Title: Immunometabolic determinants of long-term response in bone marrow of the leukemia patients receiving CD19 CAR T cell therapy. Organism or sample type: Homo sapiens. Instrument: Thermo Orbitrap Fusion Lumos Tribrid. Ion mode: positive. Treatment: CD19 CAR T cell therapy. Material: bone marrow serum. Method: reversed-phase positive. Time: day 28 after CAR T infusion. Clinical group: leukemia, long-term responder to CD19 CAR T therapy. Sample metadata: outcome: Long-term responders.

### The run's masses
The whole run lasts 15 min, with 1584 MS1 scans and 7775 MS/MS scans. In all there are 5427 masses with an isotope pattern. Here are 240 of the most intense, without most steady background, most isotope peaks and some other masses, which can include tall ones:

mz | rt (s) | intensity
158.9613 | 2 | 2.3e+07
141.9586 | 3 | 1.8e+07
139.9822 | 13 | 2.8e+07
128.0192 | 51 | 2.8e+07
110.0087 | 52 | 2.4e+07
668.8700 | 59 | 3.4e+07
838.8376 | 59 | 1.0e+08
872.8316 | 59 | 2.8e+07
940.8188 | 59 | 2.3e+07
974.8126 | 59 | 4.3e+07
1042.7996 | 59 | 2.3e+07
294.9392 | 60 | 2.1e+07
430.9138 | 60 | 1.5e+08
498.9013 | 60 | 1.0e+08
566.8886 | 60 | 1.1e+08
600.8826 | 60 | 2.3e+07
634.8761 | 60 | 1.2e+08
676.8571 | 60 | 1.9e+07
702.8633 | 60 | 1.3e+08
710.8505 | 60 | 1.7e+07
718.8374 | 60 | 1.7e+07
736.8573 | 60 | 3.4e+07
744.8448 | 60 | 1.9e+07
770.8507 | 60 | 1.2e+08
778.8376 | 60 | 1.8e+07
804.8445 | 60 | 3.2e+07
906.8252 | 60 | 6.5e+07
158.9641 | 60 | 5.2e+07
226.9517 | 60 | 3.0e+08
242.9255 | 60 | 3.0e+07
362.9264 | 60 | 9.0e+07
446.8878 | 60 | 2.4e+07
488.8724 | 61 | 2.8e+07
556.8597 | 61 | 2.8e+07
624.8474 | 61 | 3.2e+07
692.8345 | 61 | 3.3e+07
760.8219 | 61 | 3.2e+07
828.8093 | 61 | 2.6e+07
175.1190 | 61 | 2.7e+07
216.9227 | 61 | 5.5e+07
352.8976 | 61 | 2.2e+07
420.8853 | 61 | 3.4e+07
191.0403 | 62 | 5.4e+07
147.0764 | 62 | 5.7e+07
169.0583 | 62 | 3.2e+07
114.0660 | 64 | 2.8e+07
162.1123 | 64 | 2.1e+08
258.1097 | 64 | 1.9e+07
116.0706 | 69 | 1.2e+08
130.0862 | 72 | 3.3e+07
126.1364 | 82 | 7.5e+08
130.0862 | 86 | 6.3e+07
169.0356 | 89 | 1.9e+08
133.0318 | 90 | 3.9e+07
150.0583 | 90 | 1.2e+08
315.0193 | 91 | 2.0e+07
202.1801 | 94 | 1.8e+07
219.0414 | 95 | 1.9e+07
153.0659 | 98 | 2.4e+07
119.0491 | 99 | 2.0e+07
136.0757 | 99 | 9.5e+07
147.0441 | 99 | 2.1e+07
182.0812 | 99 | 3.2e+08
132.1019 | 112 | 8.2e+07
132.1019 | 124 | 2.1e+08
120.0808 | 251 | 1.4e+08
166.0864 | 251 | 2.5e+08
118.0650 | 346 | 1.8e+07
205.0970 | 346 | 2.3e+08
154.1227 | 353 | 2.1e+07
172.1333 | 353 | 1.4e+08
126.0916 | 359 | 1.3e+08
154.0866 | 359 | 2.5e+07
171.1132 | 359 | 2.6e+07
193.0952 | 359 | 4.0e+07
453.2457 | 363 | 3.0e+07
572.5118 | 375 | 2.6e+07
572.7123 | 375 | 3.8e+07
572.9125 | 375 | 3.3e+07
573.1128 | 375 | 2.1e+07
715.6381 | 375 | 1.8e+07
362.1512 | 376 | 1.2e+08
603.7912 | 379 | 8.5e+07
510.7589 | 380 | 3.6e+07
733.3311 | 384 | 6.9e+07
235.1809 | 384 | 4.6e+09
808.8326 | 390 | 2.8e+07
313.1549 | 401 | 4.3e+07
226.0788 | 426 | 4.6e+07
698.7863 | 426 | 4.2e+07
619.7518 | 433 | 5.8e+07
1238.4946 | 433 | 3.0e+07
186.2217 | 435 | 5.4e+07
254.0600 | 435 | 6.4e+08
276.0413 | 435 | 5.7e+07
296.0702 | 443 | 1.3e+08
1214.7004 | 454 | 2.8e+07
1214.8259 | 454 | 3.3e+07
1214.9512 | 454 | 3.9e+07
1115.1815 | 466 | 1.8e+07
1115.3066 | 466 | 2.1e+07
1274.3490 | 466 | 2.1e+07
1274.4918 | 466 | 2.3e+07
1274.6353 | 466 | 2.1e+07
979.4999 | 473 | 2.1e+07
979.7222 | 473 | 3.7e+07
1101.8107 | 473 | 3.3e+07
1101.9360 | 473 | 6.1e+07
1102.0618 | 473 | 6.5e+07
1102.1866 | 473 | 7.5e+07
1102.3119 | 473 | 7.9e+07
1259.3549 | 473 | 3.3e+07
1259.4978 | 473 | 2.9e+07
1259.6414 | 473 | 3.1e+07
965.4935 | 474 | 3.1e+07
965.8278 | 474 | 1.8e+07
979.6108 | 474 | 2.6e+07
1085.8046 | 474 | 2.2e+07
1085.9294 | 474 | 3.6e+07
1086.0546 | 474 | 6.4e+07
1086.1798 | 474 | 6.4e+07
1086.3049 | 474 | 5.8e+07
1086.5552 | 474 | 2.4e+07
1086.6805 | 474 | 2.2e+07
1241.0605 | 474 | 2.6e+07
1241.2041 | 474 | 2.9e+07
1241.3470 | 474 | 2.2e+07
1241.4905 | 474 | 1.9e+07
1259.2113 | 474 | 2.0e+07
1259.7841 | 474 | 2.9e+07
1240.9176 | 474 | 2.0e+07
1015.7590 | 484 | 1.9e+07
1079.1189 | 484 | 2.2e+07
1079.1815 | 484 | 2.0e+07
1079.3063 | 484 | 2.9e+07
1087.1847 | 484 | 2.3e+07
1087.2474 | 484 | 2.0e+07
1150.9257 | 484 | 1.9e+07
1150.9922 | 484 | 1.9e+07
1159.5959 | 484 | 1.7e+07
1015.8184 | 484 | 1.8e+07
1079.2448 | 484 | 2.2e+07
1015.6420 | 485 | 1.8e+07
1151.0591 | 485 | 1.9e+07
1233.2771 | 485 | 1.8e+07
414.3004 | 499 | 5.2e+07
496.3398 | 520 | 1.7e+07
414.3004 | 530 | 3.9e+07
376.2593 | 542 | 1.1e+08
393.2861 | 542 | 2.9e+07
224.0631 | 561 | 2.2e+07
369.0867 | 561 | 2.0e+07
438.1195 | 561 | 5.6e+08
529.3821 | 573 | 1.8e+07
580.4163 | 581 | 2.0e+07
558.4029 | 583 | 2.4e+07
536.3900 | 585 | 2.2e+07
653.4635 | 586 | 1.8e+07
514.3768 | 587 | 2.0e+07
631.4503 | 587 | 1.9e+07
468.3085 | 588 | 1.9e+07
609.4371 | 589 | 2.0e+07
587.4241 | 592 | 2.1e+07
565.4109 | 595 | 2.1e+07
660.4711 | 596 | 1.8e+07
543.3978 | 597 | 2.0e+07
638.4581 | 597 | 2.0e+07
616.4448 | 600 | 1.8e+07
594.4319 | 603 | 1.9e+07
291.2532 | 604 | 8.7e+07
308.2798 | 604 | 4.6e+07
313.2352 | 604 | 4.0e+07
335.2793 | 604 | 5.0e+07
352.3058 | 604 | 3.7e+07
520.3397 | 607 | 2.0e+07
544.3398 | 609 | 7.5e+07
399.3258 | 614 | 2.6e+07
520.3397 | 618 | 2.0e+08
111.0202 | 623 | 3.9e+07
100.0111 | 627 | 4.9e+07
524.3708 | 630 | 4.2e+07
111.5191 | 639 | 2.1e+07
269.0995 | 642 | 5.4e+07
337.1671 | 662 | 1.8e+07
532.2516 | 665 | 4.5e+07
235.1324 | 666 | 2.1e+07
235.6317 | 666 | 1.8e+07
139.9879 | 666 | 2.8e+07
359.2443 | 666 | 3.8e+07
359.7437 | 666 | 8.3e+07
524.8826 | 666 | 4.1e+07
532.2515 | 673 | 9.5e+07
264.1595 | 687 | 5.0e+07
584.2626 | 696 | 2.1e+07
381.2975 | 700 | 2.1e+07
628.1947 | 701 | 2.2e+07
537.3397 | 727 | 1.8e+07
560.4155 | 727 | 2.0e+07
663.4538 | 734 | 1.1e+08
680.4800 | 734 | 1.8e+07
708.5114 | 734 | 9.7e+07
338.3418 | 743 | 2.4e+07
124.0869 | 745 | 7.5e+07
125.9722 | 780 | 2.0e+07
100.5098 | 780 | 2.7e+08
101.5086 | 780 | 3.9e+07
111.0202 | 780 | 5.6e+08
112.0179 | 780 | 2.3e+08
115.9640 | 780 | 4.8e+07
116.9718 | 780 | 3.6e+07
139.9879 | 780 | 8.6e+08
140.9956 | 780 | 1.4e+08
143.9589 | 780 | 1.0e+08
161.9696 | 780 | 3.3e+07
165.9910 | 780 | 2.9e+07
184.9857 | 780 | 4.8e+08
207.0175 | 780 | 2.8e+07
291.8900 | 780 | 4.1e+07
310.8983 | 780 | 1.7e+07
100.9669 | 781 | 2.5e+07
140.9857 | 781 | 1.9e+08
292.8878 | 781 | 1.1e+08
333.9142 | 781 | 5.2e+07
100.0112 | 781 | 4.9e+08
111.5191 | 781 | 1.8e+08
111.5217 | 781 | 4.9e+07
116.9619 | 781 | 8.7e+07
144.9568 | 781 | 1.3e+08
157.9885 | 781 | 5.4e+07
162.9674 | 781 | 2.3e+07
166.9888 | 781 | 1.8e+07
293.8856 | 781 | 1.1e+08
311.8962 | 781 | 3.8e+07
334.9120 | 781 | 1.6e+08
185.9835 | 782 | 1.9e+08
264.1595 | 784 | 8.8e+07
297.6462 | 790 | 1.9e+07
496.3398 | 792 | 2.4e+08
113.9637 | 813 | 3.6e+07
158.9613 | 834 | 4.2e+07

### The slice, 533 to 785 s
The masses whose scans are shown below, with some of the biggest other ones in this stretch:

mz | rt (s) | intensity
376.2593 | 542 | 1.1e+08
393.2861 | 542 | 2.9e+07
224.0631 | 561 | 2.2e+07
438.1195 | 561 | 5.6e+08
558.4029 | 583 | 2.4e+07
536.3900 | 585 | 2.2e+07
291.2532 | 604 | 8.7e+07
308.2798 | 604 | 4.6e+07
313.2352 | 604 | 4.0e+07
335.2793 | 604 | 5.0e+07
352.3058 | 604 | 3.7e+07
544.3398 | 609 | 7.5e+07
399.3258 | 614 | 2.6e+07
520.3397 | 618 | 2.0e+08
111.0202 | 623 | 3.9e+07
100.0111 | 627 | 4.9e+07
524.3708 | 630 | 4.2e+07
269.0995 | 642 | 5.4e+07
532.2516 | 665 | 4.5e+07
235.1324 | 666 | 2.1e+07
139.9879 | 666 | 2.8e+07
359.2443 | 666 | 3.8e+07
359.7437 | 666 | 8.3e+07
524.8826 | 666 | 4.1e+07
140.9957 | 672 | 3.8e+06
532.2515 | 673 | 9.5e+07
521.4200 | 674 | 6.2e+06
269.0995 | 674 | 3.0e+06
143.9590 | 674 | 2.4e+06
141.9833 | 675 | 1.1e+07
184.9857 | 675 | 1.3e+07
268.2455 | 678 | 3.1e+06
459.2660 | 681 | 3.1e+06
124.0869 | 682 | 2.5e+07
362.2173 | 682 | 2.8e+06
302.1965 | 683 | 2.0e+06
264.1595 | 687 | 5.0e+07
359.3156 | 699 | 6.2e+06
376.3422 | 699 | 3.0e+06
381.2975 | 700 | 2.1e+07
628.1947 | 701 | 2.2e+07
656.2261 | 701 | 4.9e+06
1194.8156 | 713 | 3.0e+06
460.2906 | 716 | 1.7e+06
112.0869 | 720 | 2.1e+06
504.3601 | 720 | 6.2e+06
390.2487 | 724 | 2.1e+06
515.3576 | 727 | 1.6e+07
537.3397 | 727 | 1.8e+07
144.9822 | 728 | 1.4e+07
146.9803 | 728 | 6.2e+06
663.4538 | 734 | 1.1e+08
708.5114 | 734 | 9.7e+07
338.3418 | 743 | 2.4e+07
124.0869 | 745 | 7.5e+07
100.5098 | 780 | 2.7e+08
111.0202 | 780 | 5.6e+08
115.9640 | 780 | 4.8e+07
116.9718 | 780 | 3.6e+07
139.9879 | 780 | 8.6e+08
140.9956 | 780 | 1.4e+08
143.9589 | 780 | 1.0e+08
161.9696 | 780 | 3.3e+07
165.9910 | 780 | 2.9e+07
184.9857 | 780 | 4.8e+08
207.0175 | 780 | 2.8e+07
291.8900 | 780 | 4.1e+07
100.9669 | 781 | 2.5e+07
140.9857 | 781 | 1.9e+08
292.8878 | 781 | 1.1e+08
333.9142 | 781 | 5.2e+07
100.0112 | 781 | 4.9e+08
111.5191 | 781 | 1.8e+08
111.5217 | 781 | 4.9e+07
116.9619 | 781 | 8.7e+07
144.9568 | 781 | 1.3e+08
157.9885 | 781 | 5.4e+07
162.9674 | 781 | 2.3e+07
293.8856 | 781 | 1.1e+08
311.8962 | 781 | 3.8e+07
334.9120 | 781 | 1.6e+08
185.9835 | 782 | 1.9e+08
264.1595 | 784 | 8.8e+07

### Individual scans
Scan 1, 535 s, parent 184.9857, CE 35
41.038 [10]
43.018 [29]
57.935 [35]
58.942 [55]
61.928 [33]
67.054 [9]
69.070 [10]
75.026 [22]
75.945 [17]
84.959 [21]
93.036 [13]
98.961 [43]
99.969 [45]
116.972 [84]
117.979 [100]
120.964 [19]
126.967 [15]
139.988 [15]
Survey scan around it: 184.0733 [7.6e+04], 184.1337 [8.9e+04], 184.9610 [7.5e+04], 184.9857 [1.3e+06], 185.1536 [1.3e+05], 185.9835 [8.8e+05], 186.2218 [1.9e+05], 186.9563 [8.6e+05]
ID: Reads as inorganic or metal-containing ion. Estimated probability 0.80.

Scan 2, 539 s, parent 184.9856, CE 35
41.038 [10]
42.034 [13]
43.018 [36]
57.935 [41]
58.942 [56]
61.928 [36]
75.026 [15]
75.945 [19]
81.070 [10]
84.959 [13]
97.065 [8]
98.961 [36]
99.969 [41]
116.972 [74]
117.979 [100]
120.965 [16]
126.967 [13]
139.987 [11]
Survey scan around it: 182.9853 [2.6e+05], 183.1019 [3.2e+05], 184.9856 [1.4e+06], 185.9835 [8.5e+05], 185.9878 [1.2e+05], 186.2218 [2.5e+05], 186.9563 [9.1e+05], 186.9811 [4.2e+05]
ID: Reads as inorganic or metal-containing ion. Estimated probability 0.80.

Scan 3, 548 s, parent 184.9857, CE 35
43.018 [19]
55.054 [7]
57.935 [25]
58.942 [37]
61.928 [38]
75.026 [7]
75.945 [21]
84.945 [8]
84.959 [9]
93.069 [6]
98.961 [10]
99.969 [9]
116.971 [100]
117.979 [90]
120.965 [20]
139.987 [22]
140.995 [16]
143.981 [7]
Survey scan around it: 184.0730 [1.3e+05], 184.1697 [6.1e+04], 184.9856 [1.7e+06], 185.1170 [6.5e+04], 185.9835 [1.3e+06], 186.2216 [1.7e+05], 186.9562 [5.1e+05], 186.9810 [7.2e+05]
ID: Reads as inorganic or metal-containing ion. Estimated probability 0.80.

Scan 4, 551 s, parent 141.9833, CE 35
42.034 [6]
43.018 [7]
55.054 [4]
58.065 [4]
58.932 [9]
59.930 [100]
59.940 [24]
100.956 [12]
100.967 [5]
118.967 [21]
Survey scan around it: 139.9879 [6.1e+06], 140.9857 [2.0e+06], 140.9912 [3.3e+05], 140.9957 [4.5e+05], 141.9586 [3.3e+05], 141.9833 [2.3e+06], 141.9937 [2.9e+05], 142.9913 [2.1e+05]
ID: Reads as inorganic or metal-containing ion. Estimated probability 0.80.

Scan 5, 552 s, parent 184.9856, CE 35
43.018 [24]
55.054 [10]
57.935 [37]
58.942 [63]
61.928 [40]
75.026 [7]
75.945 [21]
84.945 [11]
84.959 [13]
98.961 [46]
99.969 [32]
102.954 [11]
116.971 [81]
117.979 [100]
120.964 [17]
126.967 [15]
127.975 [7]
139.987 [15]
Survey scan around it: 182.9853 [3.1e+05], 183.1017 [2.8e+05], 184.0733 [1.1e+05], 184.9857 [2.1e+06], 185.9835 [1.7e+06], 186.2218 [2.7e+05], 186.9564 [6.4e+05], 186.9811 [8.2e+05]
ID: Reads as inorganic or metal-containing ion. Estimated probability 0.80.

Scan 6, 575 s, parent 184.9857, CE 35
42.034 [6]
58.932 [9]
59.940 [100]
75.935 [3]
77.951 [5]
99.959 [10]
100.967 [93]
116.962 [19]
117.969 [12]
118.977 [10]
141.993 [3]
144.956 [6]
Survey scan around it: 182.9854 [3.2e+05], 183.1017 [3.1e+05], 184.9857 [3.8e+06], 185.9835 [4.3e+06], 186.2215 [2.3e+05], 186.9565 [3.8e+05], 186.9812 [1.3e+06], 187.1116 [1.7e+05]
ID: Reads as inorganic or metal-containing ion. Estimated probability 0.80.

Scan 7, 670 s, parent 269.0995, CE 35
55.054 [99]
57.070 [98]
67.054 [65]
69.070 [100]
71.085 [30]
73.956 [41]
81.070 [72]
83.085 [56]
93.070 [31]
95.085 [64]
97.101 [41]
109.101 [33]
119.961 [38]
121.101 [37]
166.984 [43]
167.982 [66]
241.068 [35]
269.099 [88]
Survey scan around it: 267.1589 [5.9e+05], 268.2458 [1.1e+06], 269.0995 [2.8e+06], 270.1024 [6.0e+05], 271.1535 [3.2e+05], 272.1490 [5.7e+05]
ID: Tentatively 2,4-Diethyl-thioxanthen-9-one, CCc1cc(CC)c2sc3ccccc3c(=O)c2c1 (C17H16OS, [M+H]+). A better scan would help confirm this. Estimated probability 0.70.
Peaks:
- 55.054 C4H7+
- 57.070 C4H9+
- 67.054 C5H7+
- 69.070 C5H9+
- 71.085 C5H11+
- 81.070 C6H9+
- 83.085 C6H11+
- 93.070 C7H9+
- 95.085 C7H11+
- 121.101 C9H13+
- 241.068 C15H13OS+ (loss of C2H4)
- 269.099 C17H17OS+ precursor
Candidates for C17H16OS [M+H]+, with the chance of each:
- 2,4-Diethyl-thioxanthen-9-one, CCc1cc(CC)c2sc3ccccc3c(=O)c2c1, p=0.70
- not listed, p=0.30

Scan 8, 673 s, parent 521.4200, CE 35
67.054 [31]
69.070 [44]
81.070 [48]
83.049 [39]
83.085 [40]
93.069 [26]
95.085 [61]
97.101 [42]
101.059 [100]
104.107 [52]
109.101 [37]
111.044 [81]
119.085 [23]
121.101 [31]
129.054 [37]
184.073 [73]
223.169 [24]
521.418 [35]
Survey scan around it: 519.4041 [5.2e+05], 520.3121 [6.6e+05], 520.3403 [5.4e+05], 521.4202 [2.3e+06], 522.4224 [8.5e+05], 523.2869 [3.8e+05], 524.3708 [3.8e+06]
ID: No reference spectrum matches. No formula scored well. Small ions: 129.054 C6H9O3+, 121.101 C9H13+, 119.085 C9H11+, 111.044 C6H7O2+, 109.101 C8H13+, 104.107 C5H14NO+, 101.059 C5H9O2+, 97.101 C7H13+, 95.085 C7H11+, 93.069 C7H9+, 83.085 C6H11+, 83.049 C5H7O+, 81.070 C6H9+, 69.070 C5H9+, 67.054 C5H7+.

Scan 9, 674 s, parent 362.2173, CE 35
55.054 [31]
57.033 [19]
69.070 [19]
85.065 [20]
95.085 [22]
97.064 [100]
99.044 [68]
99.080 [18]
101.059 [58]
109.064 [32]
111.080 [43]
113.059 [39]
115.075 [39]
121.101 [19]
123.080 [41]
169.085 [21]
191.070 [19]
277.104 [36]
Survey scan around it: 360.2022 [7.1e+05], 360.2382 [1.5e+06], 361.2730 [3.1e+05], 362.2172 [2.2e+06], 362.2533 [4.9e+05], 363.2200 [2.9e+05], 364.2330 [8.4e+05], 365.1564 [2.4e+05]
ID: C17H32NO7+; most likely C17H28O7 as [M+NH4]+. No structure assigned. Estimated probability 0.84.
Peaks:
- 55.054 C4H7+
- 57.033 C3H5O+
- 69.070 C5H9+
- 85.065 C5H9O+
- 95.085 C7H11+
- 97.064 C6H9O+
- 99.044 C5H7O2+
- 99.080 C6H11O+
- 101.059 C5H9O2+
- 109.064 C7H9O+
- 111.080 C7H11O+
- 113.059 C6H9O2+
- 115.075 C6H11O2+
- 121.101 C9H13+
- 123.080 C8H11O+
- 169.085 C9H13O3+
- 191.070 C11H11O3+

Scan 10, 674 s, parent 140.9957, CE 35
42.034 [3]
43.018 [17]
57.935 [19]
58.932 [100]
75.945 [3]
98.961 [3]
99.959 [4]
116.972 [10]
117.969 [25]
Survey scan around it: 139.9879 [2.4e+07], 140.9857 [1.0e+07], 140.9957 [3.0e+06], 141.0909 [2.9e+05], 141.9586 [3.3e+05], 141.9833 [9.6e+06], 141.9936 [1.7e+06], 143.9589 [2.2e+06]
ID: Reads as inorganic or metal-containing ion. Estimated probability 0.80. The spectrum may be mixed.

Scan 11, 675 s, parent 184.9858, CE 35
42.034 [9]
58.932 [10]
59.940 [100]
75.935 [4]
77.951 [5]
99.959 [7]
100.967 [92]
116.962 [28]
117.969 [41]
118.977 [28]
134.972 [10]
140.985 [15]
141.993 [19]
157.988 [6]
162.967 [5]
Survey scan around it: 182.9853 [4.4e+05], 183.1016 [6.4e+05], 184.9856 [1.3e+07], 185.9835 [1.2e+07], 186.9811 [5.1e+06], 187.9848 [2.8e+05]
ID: Reads as inorganic or metal-containing ion. Estimated probability 0.80.

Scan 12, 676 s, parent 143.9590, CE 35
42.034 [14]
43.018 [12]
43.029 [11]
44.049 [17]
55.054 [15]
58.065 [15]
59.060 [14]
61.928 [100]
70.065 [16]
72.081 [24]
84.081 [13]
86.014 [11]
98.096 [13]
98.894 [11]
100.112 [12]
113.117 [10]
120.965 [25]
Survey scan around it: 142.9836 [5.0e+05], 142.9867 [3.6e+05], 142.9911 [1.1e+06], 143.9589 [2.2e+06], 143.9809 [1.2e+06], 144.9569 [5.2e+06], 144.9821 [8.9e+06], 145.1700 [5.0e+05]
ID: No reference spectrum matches. No formula scored well.

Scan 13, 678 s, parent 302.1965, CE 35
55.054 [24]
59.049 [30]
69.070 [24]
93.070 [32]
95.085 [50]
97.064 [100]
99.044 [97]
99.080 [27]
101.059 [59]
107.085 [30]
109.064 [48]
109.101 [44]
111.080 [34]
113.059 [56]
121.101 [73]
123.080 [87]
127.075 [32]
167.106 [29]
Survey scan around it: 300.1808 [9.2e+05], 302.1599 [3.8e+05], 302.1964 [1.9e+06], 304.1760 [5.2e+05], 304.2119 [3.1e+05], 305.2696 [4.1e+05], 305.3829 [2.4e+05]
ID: C15H28NO5+; most likely C15H24O5 as [M+NH4]+. No structure assigned. Estimated probability 0.72.
Peaks:
- 55.054 C4H7+
- 59.049 C3H7O+
- 69.070 C5H9+
- 93.070 C7H9+
- 95.085 C7H11+
- 97.064 C6H9O+
- 99.044 C5H7O2+
- 99.080 C6H11O+
- 101.059 C5H9O2+
- 107.085 C8H11+
- 109.064 C7H9O+
- 109.101 C8H13+
- 111.080 C7H11O+
- 113.059 C6H9O2+
- 121.101 C9H13+
- 123.080 C8H11O+
- 127.075 C7H11O2+
- 167.106 C10H15O2+

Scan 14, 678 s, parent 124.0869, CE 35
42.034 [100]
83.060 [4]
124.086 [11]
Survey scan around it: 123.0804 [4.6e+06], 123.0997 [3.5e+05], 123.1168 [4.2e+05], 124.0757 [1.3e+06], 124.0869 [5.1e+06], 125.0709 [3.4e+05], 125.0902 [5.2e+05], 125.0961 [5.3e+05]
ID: C6H10N3+; most likely C6H9N3 as [M+H]+. No structure assigned. Estimated probability 0.77.
Peaks:
- 42.034 C2H4N+ (loss of C4H6N2)
- 83.060 C4H7N2+ (loss of C2H3N)
- 124.086 C6H10N3+ precursor
Candidates for C6H9N3 [M+H]+, with the chance of each:
- 2-amino-4,6-dimethylpyrimidine, Cc1cc(C)nc(N)n1, p=0.26
- 3,3'-Iminobispropanenitrile, N#CCCNCCC#N, p=0.08
- 2,5-dimethylpyrimidin-4-amine, Cc1ncc(C)c(N)n1, p=0.05
- not listed, p=0.61

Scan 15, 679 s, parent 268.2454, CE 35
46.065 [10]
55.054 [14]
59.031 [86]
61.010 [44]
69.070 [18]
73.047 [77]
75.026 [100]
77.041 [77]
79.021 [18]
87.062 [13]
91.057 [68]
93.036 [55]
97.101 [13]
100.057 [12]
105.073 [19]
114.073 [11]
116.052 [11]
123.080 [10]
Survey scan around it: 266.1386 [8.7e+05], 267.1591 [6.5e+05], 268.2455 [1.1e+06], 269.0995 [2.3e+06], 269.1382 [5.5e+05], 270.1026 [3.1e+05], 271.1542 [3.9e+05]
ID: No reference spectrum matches. No formula scored well. Small ions: 55.054 C4H7+, 46.065 C2H8N+.

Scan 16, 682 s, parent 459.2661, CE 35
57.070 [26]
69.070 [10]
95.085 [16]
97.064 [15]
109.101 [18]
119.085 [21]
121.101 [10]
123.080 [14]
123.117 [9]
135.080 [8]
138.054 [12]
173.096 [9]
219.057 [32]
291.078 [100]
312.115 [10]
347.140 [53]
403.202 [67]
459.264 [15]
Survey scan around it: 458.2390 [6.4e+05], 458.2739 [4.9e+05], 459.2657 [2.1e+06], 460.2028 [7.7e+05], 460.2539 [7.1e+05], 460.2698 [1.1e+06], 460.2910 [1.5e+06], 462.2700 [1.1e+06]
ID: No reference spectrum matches. No formula scored well. Mass differences fit C4H8 to 403.202. Small ions: 138.054 C7H8NO2+, 135.080 C9H11O+, 123.117 C9H15+, 123.080 C8H11O+, 121.101 C9H13+, 119.085 C9H11+, 109.101 C8H13+, 97.064 C6H9O+, 95.085 C7H11+, 69.070 C5H9+, 57.070 C4H9+.

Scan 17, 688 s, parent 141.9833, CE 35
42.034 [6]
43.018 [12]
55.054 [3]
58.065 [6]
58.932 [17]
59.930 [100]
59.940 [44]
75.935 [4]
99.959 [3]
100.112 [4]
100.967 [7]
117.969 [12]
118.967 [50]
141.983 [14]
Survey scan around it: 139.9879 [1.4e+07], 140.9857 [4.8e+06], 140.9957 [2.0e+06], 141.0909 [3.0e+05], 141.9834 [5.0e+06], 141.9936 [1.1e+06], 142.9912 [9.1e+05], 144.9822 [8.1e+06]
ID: Reads as inorganic or metal-containing ion. Estimated probability 0.80.

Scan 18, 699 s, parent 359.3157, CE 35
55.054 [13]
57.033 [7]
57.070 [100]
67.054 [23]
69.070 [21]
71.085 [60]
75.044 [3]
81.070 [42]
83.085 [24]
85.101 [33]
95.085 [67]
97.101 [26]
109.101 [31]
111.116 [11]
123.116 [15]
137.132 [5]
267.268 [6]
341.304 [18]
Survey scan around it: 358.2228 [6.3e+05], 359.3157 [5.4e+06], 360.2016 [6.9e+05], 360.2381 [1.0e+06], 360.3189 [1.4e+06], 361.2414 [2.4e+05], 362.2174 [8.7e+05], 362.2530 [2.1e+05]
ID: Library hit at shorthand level: MG 18:0 | C21H42O4 | [M+H]+. Branching and the place of the chain on the backbone are not determined.
Peaks:
- 55.054 C4H7+
- 57.033 C3H5O+
- 57.070 C4H9+
- 67.054 C5H7+
- 69.070 C5H9+
- 71.085 C5H11+
- 75.044 C3H7O2+
- 81.070 C6H9+
- 83.085 C6H11+
- 85.101 C6H13+
- 95.085 C7H11+
- 97.101 C7H13+
- 109.101 C8H13+
- 111.116 C8H15+
- 123.116 C9H15+
- 137.132 C10H17+
- 341.304 C21H41O3+ (loss of H2O)

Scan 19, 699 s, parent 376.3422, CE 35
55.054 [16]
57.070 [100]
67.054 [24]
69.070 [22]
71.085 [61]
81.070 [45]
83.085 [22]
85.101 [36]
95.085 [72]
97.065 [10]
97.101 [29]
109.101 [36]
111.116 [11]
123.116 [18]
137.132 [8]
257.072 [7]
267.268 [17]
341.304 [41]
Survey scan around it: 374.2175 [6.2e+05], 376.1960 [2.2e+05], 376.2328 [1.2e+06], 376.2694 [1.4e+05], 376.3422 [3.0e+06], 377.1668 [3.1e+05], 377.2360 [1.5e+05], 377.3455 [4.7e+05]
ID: Comes out with scan 18, and together they fit one molecule, C21H42O4, as [M+H]+ there and [M+NH4]+ here. Probably MG 18:0, C21H42O4, as [M+NH4]+. Estimated probability 0.84.
Peaks:
- 55.054 C4H7+
- 57.070 C4H9+
- 67.054 C5H7+
- 69.070 C5H9+
- 71.085 C5H11+
- 81.070 C6H9+
- 83.085 C6H11+
- 85.101 C6H13+
- 95.085 C7H11+
- 97.065 C6H9O+
- 97.101 C7H13+
- 109.101 C8H13+
- 111.116 C8H15+
- 123.116 C9H15+
- 137.132 C10H17+
- 267.268 C18H35O+
- 341.304 C21H41O3+ (loss of H2O + NH3)

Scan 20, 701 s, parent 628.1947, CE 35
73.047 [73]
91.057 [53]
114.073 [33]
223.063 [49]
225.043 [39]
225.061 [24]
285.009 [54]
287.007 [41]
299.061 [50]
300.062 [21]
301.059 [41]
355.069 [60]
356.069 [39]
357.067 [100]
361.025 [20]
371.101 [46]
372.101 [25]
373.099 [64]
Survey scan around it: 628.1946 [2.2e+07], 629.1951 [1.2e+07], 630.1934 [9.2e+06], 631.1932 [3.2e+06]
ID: Reads as siloxane background ion. Estimated probability 0.95.

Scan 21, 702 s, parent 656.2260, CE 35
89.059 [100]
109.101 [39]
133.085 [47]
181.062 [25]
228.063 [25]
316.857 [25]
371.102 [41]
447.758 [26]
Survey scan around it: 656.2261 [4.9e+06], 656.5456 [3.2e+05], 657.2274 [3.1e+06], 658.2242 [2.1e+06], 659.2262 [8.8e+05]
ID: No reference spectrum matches. Candidate ion formulas, none certain: C33H39NO11P+ 0.32; C38H35NNaO8+ 0.14; C34H39ClNO10+ 0.09. Small ions: 133.085 C6H13O3+, 109.101 C8H13+, 89.059 C4H9O2+.

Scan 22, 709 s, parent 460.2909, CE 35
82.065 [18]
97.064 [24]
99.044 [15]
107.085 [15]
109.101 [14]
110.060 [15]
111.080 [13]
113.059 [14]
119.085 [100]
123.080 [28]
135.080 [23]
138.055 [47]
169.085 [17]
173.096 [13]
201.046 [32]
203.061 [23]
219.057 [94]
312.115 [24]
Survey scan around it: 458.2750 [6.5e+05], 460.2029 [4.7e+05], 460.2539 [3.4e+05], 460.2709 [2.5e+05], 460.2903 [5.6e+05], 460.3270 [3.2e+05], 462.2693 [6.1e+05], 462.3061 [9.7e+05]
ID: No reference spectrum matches. No formula scored well. Small ions: 169.085 C9H13O3+, 138.055 C7H8NO2+, 135.080 C9H11O+, 123.080 C8H11O+, 119.085 C9H11+, 113.059 C6H9O2+, 111.080 C7H11O+, 110.060 C6H8NO+, 109.101 C8H13+, 107.085 C8H11+, 99.044 C5H7O2+, 97.064 C6H9O+, 82.065 C5H8N+. The spectrum may be mixed.

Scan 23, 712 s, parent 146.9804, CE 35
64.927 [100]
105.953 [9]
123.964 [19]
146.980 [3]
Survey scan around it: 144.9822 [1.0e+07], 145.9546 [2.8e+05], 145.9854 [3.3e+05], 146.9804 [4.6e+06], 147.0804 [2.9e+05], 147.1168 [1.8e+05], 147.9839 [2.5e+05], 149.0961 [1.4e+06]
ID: Reads as inorganic or metal-containing ion. Estimated probability 0.80.

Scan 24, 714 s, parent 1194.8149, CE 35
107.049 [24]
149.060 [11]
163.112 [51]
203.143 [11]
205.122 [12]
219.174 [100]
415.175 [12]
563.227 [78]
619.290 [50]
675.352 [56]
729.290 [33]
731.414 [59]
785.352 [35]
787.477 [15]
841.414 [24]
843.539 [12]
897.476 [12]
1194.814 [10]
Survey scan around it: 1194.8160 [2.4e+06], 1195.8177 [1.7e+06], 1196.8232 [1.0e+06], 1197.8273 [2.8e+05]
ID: [M+NH4]+ of C73H108O12, probably Antioxidant 1010, CC(C)(C)c1cc(CCC(=O)OCC(COC(=O)CCc2cc(C(C)(C)C)c(O)c(C(C)(C)C)c2)(COC(=O)CCc2cc(C(C)(C)C)c(O)c(C(C)(C)C)c2)COC(=O)CCc2cc(C(C)(C)C)c(O)c(C(C)(C)C)c2)cc(C(C)(C)C)c1O. Estimated probability 0.85.
Peaks:
- 107.049 C7H7O+ hydroxybenzyl
- 149.060 C9H9O2+
- 163.112 C11H15O+
- 203.143 C14H19O+
- 205.122 C13H17O2+
- 219.174 C15H23O+
- 415.175 C23H27O7+
- 675.352 C40H51O9+
- 729.290 C41H45O12+
- 731.414 C44H59O9+
- 785.352 C45H53O12+
- 787.477 C48H67O9+
- 841.414 C49H61O12+
- 843.539 C52H75O9+
- 897.476 C53H69O12+
- 1194.814 C73H112NO12+ precursor
Candidates for C73H108O12 [M+NH4]+, with the chance of each:
- Antioxidant 1010, CC(C)(C)c1cc(CCC(=O)OCC(COC(=O)CCc2cc(C(C)(C)C)c(O)c(C(C)(C)C)c2)(COC(=O)CCc2cc(C(C)(C)C)c(O)c(C(C)(C)C)c2)COC(=O)CCc2cc(C(C)(C)C)c(O)c(C(C)(C)C)c2)cc(C(C)(C)C)c1O, p=0.85
- not listed, p=0.15

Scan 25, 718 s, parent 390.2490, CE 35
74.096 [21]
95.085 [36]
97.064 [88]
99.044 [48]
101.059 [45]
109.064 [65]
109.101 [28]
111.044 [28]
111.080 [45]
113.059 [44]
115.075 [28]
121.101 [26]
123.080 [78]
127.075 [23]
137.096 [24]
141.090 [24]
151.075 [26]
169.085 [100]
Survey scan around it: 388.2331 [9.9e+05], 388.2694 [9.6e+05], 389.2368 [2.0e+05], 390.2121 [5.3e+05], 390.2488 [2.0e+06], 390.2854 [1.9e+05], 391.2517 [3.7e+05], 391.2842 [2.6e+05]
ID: Best ion formula, uncertain: C19H36NO7+. Estimated probability 0.80.
Peaks:
- 95.085 C7H11+
- 97.064 C6H9O+
- 99.044 C5H7O2+
- 101.059 C5H9O2+
- 109.064 C7H9O+
- 109.101 C8H13+
- 111.044 C6H7O2+
- 111.080 C7H11O+
- 113.059 C6H9O2+
- 115.075 C6H11O2+
- 121.101 C9H13+
- 123.080 C8H11O+
- 127.075 C7H11O2+
- 137.096 C9H13O+
- 141.090 C8H13O2+
- 151.075 C9H11O2+
- 169.085 C9H13O3+

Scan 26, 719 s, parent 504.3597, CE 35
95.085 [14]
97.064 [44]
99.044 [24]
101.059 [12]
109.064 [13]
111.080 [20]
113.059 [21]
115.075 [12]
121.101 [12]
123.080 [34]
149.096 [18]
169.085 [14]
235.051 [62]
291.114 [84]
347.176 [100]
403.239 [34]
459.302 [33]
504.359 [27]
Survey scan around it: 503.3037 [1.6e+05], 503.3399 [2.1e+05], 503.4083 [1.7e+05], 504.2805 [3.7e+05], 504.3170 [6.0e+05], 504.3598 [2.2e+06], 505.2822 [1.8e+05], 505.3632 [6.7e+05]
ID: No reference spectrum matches. Candidate ion formulas, none certain: C30H51NO3P+ 0.19. Small ions: 149.096 C10H13O+, 123.080 C8H11O+, 121.101 C9H13+, 115.075 C6H11O2+, 113.059 C6H9O2+, 111.080 C7H11O+, 109.064 C7H9O+, 101.059 C5H9O2+, 99.044 C5H7O2+, 97.064 C6H9O+, 95.085 C7H11+.

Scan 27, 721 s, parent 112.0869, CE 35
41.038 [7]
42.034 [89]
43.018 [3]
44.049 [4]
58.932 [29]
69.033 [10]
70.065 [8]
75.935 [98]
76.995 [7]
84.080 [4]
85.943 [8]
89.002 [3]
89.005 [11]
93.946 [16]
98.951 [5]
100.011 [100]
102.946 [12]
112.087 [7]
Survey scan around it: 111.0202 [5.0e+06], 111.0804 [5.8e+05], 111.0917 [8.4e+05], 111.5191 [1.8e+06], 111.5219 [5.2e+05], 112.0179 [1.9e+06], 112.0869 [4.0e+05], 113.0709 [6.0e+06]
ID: Best ion formula, uncertain: C5H10N3+. This spectrum alone may not be enough to confirm it. Much of the strong signal is not assigned to this ion. The spectrum may be mixed.

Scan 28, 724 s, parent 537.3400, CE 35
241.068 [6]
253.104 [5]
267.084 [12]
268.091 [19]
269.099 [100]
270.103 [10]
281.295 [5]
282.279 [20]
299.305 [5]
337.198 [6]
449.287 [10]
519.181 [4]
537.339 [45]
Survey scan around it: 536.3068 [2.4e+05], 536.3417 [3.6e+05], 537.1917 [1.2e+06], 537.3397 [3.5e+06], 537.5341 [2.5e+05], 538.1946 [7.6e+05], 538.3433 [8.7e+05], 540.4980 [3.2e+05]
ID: Tentatively Butyryl trihexyl citrate, CCCCCCOC(=O)CC(CC(=O)OCCCCCC)(OC(=O)CCC)C(=O)OCCCCCC (C28H50O8, [M+Na]+). Estimated probability 0.55.
Peaks:
- 241.068 C9H14NaO6+
- 253.104 C11H18NaO5+
- 267.084 C11H16NaO6+
- 269.099 C11H18NaO6+
- 337.198 C17H30NaO5+
- 449.287 C24H42NaO6+ (loss of C4H8O2)
- 537.339 C28H50NaO8+ precursor
Candidates for C28H50O8 [M+Na]+, with the chance of each:
- Butyryl trihexyl citrate, CCCCCCOC(=O)CC(CC(=O)OCCCCCC)(OC(=O)CCC)C(=O)OCCCCCC, p=0.55
- not listed, p=0.45

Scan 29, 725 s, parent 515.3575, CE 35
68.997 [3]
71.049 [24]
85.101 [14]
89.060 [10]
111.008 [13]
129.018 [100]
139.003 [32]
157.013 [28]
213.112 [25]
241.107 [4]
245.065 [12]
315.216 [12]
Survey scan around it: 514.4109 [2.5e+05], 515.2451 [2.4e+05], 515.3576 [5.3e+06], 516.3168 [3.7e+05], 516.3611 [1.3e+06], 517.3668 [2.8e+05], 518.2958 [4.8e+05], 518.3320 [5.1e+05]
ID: Elutes with scan 28, and together they fit one molecule, C28H50O8, as [M+Na]+ there and [M+H]+ here. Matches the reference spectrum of Butyryl trihexyl citrate. Formula C28H50O8, ion [M+H]+, structure CCCCCCOC(=O)CC(CC(=O)OCCCCCC)(OC(=O)CCC)C(=O)OCCCCCC.
Peaks:
- 68.997 C3HO2+
- 71.049 C4H7O+
- 85.101 C6H13+
- 111.008 C5H3O3+
- 129.018 C5H5O4+
- 157.013 C6H5O5+
- 213.112 C11H17O4+
- 245.065 C10H13O7+
- 315.216 C17H31O5+

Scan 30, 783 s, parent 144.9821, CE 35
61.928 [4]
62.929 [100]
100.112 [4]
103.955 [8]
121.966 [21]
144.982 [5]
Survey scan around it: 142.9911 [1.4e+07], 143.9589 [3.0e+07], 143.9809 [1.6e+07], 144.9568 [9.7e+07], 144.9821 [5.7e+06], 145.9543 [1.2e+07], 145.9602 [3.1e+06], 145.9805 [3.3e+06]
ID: Reads as inorganic or metal-containing ion. Estimated probability 0.80. The spectrum may be mixed.

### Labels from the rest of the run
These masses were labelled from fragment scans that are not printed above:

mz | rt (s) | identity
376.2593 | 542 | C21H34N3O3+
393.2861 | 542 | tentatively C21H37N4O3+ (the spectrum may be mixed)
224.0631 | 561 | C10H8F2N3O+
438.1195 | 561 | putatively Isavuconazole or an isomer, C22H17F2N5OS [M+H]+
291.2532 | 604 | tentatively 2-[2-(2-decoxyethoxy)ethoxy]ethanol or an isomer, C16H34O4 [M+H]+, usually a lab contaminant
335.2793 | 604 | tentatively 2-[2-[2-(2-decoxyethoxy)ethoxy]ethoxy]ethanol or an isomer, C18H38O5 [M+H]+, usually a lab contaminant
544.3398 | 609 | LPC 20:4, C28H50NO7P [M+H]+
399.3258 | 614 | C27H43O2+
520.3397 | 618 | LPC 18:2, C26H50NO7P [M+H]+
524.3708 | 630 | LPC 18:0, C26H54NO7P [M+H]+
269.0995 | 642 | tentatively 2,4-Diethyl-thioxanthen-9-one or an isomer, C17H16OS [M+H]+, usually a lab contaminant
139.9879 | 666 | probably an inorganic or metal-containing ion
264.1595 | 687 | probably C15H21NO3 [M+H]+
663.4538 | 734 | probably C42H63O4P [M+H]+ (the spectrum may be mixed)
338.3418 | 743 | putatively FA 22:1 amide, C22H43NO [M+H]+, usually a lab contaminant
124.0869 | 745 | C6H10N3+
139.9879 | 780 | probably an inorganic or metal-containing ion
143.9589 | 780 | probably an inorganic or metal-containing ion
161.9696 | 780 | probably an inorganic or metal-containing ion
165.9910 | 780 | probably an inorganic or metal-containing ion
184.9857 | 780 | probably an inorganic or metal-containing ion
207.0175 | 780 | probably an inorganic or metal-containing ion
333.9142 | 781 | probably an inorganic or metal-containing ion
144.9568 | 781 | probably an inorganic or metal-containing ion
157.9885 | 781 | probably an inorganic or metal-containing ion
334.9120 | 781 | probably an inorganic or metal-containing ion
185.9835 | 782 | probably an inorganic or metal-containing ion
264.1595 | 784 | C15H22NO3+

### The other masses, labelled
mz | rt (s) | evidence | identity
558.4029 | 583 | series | likely an ethoxylated polymer, in a series with steps of C2H4O
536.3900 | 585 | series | likely an ethoxylated polymer, in a series with steps of C2H4O
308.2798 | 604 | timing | probably [M+NH4]+ of the molecule that gives 291.2532 (tentatively 2-[2-(2-decoxyethoxy)ethoxy]ethanol or an isomer), usually a lab contaminant
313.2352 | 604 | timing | probably [M+Na]+ of the molecule that gives 291.2532 (tentatively 2-[2-(2-decoxyethoxy)ethoxy]ethanol or an isomer), usually a lab contaminant
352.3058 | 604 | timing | probably [M+NH4]+ of the molecule that gives 335.2793 (C18H38O5), usually a lab contaminant
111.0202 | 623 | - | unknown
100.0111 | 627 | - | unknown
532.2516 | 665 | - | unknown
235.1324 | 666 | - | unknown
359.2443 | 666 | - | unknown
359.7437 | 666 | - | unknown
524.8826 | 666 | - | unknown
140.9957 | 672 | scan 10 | probably an inorganic or metal-containing ion
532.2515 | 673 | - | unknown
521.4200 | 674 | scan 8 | unknown
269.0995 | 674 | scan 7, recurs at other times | tentatively 2,4-Diethyl-thioxanthen-9-one, C17H16OS [M+H]+, usually a lab contaminant (perhaps background, or a peak's tail)
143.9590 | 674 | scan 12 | unknown
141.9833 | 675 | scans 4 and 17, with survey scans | probably an isotope peak of 139.9879
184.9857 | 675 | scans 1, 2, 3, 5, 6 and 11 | probably an inorganic or metal-containing ion
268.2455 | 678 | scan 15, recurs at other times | unknown (perhaps background, or a peak's tail)
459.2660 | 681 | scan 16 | unknown
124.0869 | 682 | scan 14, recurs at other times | probably C6H9N3 [M+H]+ (perhaps background, or a peak's tail)
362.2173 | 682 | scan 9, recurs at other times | probably C17H28O7 [M+NH4]+ (perhaps background, or a peak's tail)
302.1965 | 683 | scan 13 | probably C15H24O5 [M+NH4]+
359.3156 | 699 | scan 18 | putatively MG 18:0, C21H42O4 [M+H]+
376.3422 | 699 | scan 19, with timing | probably [M+NH4]+ of the molecule that gives 359.3156 (putatively MG 18:0)
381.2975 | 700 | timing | probably [M+Na]+ of the molecule that gives 359.3156 (putatively MG 18:0)
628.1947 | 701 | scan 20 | probably a siloxane background ion
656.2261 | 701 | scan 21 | unknown
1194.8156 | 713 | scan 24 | likely Antioxidant 1010, C73H108O12 [M+NH4]+, usually a lab contaminant
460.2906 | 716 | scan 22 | unknown
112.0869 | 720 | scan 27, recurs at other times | tentatively C5H10N3+ (the spectrum may be mixed) (perhaps background, or a peak's tail)
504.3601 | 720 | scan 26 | unknown
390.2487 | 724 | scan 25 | tentatively C19H36NO7+
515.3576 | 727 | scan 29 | putatively Butyryl trihexyl citrate, C28H50O8 [M+H]+, usually a lab contaminant
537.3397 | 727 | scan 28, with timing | probably [M+Na]+ of the molecule that gives 515.3576 (putatively Butyryl trihexyl citrate), usually a lab contaminant
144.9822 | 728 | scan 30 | probably an inorganic or metal-containing ion
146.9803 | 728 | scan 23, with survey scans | probably an isotope peak of 144.9822
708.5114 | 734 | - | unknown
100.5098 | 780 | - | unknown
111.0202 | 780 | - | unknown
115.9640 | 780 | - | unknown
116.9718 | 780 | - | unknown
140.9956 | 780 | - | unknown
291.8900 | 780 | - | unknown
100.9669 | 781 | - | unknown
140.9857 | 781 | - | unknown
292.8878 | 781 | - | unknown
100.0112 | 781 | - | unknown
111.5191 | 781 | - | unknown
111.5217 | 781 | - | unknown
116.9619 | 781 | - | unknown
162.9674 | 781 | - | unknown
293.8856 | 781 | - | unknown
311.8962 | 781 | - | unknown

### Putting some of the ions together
- At 604 s, 3 masses probably come from one molecule, tentatively 2-[2-(2-decoxyethoxy)ethoxy]ethanol or an isomer (C16H34O4), usually a lab contaminant: 291.2532 [M+H]+, 313.2352 [M+Na]+ and 308.2798 [M+NH4]+.
- At 604 s, 2 masses probably come from one molecule, tentatively 2-[2-[2-(2-decoxyethoxy)ethoxy]ethoxy]ethanol or an isomer (C18H38O5), usually a lab contaminant: 335.2793 [M+H]+ and 352.3058 [M+NH4]+.
- At 699 s, 3 masses probably come from one molecule, putatively MG 18:0 (C21H42O4): 359.3156 [M+H]+, 381.2975 [M+Na]+ and 376.3422 [M+NH4]+.
- At 727 s, 2 masses probably come from one molecule, putatively Butyryl trihexyl citrate (C28H50O8), usually a lab contaminant: 515.3576 [M+H]+ and 537.3397 [M+Na]+.